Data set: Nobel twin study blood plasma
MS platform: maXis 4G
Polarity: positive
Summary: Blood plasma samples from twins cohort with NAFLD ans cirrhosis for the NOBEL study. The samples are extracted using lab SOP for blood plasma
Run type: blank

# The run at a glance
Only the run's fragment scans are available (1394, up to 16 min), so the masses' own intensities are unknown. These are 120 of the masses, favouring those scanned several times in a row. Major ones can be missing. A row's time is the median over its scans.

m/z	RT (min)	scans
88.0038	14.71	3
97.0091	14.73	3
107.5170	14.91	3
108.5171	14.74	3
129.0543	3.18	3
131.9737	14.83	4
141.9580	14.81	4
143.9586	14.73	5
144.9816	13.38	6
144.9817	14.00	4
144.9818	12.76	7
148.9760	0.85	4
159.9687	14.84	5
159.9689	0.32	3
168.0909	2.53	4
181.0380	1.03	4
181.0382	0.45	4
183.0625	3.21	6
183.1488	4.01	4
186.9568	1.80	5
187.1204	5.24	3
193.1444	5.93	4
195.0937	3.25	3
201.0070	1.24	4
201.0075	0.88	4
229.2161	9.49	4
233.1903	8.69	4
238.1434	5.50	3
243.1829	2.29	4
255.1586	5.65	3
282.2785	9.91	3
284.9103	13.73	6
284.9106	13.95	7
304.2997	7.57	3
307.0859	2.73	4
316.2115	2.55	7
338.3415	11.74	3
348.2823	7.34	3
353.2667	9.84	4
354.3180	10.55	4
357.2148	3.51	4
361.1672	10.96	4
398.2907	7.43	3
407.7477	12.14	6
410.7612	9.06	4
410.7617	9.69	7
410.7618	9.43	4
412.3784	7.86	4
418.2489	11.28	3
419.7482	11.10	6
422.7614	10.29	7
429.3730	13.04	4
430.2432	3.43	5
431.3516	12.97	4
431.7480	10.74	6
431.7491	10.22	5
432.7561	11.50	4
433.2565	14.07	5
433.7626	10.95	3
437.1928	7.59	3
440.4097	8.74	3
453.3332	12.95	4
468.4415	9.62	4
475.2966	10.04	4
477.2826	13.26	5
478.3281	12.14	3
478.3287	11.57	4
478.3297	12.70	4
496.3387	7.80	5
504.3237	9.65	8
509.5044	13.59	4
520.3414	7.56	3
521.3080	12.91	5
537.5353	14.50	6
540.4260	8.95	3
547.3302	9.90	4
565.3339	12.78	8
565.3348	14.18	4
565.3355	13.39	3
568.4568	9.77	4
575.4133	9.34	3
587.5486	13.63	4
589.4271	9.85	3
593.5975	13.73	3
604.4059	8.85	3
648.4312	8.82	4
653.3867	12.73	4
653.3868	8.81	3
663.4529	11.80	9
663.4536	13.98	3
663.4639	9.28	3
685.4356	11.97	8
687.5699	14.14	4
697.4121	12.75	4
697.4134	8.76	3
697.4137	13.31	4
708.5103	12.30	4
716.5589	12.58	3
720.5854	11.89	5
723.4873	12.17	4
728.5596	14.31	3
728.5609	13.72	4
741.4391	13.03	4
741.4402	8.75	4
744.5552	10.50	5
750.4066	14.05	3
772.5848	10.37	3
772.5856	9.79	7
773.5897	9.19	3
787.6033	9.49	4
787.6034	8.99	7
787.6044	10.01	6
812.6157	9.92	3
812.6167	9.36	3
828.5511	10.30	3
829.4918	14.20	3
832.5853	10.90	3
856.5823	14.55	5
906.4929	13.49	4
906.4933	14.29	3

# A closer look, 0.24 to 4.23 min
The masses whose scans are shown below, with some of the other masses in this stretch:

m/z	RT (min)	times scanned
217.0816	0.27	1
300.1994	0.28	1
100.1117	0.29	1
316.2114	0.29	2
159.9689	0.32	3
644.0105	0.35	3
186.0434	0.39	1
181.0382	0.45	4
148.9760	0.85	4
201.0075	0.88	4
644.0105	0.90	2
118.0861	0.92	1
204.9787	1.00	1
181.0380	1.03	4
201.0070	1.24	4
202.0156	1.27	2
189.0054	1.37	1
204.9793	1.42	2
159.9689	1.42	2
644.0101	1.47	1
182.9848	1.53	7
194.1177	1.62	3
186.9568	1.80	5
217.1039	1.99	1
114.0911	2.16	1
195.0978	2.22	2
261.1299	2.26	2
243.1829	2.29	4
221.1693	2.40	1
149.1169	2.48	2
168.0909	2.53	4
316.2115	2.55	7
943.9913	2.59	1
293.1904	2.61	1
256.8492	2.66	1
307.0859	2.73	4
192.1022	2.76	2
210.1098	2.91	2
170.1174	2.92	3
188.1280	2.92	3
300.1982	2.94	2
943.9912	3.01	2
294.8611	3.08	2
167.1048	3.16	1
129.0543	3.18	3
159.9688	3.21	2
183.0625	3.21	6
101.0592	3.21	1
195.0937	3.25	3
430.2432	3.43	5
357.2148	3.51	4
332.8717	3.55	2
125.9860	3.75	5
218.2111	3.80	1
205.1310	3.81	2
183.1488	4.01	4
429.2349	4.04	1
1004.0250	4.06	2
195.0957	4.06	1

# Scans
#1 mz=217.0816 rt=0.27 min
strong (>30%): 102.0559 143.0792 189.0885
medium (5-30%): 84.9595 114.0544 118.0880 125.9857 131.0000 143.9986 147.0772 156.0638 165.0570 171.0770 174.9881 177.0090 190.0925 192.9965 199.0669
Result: Tentative composition C8H13N2O5+. The call may need more than this one scan.

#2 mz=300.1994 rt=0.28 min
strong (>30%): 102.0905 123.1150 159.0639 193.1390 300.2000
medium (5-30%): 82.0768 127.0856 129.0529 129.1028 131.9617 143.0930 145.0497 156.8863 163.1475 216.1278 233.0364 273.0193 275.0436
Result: No confident match or formula.

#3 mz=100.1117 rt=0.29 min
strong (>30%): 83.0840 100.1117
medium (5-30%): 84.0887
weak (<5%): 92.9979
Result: Composition C6H14N+; not identified further. A better scan would help confirm this.

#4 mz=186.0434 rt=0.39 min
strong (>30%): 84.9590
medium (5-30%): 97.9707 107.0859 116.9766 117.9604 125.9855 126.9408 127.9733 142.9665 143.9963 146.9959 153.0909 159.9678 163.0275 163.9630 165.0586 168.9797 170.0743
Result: Neutral losses: C3H6 to 143.9963.

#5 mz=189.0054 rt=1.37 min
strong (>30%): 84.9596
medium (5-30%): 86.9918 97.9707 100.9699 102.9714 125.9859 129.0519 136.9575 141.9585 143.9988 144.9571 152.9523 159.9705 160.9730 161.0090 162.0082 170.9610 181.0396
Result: Reads as inorganic or metal-containing ion.

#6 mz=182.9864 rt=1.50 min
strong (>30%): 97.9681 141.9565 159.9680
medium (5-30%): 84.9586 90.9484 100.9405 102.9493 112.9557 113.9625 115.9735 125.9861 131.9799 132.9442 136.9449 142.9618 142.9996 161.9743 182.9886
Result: Reads as inorganic or metal-containing ion.

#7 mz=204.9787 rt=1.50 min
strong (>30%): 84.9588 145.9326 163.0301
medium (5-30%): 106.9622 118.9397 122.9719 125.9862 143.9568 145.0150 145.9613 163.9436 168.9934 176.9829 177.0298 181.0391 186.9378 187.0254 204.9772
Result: Reads as inorganic or metal-containing ion.

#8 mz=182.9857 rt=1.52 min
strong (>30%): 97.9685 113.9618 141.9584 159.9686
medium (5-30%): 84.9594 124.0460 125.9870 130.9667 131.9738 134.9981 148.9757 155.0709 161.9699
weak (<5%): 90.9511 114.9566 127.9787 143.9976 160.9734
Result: Reads as inorganic or metal-containing ion.

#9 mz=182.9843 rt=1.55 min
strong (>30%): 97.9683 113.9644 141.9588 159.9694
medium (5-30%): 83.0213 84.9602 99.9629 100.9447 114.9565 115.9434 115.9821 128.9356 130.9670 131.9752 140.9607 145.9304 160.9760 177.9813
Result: Reads as inorganic or metal-containing ion.

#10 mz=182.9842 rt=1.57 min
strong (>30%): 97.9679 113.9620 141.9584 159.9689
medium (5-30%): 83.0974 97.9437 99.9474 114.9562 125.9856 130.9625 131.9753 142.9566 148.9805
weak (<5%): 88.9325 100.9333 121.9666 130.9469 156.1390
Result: Reads as inorganic or metal-containing ion.

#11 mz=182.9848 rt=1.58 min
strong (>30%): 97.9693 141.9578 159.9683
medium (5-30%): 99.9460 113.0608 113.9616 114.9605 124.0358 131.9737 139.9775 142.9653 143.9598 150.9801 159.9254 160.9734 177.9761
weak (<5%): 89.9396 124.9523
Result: Reads as inorganic or metal-containing ion.

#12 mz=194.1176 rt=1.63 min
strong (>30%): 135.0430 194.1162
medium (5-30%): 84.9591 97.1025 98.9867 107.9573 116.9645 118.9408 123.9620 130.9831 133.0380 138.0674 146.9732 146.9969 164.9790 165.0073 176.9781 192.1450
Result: Composition C11H16NO2+; not identified further. A better scan would help confirm this.

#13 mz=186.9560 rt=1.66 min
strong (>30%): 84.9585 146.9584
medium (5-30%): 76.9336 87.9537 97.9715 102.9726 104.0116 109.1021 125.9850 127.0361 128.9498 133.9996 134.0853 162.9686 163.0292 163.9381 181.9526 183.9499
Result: Reads as inorganic or metal-containing ion.

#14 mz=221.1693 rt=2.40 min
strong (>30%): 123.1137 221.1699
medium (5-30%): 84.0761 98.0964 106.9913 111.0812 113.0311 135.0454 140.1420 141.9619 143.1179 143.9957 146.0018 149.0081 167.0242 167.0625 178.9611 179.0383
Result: No confident match or formula.

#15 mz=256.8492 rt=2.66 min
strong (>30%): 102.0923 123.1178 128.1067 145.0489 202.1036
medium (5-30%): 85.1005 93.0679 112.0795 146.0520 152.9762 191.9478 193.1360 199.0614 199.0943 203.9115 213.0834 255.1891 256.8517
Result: No annotation.

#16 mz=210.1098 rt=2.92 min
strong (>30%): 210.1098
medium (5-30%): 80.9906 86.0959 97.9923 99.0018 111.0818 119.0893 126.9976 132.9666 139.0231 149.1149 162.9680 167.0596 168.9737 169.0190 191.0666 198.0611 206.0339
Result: Composition C9H17NNaO3+; not identified further. Another ion of the same compound would help confirm this.

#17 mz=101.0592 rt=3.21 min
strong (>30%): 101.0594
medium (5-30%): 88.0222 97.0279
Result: Tentative composition C5H9O2+. A better scan would help confirm this.

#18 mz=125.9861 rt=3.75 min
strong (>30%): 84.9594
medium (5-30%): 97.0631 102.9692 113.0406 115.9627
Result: Reads as inorganic or metal-containing ion.

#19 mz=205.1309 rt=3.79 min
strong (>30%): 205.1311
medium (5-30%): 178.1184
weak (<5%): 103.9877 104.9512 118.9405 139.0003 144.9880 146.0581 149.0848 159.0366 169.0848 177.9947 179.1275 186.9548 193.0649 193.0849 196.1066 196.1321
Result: Composition C10H18N2NaO+; not identified further. A better scan would help confirm this.

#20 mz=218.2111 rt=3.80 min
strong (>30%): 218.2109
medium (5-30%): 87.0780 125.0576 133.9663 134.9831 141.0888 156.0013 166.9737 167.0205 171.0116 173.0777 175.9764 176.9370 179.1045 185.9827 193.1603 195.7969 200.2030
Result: Tentative composition C12H28NO2+. A better scan would help confirm this.

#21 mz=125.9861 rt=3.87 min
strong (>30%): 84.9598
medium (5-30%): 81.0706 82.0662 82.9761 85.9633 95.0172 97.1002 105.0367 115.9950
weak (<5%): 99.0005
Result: Reads as inorganic or metal-containing ion.

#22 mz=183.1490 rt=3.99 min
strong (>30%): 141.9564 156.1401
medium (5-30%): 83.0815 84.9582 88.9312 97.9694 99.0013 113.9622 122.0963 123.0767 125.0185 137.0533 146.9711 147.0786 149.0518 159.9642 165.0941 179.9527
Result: Composition C10H19N2O+; not identified further. A better scan would help confirm this. Much of the strong signal is not assigned to this ion.

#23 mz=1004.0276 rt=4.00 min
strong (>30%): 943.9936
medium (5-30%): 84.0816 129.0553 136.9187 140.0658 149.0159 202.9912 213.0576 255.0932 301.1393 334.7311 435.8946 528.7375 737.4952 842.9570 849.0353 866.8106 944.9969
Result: No annotation.

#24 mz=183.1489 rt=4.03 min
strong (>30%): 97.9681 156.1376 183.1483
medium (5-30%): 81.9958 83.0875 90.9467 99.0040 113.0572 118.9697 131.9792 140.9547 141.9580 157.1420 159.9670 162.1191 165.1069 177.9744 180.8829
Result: Tentative composition C10H19N2O+. Much of the strong signal is not assigned to this ion.

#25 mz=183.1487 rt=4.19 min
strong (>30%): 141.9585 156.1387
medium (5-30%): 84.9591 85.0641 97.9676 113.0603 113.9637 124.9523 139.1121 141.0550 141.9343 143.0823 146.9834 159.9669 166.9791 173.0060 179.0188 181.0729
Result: Composition C10H19N2O+; not identified further. A better scan would help confirm this. Much of the strong signal is not assigned to this ion.

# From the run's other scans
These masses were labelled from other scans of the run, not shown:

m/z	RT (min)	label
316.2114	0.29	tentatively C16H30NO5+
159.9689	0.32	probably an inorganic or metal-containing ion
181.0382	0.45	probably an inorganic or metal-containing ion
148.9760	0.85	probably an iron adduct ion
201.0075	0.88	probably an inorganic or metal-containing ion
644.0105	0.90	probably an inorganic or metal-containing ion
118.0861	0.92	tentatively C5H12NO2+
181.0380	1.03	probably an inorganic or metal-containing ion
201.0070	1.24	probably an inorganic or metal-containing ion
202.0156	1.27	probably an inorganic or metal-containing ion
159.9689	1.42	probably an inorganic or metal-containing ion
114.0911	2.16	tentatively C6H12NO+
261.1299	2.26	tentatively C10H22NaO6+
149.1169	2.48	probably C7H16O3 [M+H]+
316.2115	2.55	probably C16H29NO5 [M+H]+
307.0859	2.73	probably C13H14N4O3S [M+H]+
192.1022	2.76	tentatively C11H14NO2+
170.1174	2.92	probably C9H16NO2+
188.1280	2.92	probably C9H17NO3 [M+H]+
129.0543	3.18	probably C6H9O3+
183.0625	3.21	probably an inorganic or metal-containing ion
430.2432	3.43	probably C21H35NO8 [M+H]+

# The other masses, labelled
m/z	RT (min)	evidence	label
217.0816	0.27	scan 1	tentatively C8H13N2O5+
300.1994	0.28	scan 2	no label
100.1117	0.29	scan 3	probably C6H14N+
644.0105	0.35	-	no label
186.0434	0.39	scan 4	no label
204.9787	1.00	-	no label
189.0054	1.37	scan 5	probably an inorganic or metal-containing ion
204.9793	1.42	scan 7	probably an inorganic or metal-containing ion
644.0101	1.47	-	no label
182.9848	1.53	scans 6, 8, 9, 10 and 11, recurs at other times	probably an inorganic or metal-containing ion (perhaps background, or a peak's tail)
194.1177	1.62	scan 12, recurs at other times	probably C11H16NO2+ (perhaps background, or a peak's tail)
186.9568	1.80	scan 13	probably an inorganic or metal-containing ion
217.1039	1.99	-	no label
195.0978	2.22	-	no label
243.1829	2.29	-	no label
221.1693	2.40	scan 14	no label
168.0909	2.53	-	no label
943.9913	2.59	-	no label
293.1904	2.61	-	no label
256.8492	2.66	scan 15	no label
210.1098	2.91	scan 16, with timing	probably [M+Na]+ of the molecule that gives 188.1280 (C9H17NO3)
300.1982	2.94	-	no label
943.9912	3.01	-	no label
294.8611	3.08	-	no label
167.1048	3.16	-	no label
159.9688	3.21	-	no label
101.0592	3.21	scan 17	tentatively C5H9O2+
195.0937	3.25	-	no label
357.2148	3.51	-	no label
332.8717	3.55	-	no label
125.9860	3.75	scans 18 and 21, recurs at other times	probably an inorganic or metal-containing ion (perhaps background, or a peak's tail)
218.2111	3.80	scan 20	tentatively C12H28NO2+
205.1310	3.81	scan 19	probably C10H18N2NaO+
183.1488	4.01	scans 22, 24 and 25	probably C10H19N2O+ (the spectrum may be mixed)
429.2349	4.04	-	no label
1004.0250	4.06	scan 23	no label
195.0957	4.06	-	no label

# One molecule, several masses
- At 2.92 min, 2 masses probably come from one molecule, C9H17NO3: 188.1280 [M+H]+ and 210.1098 [M+Na]+.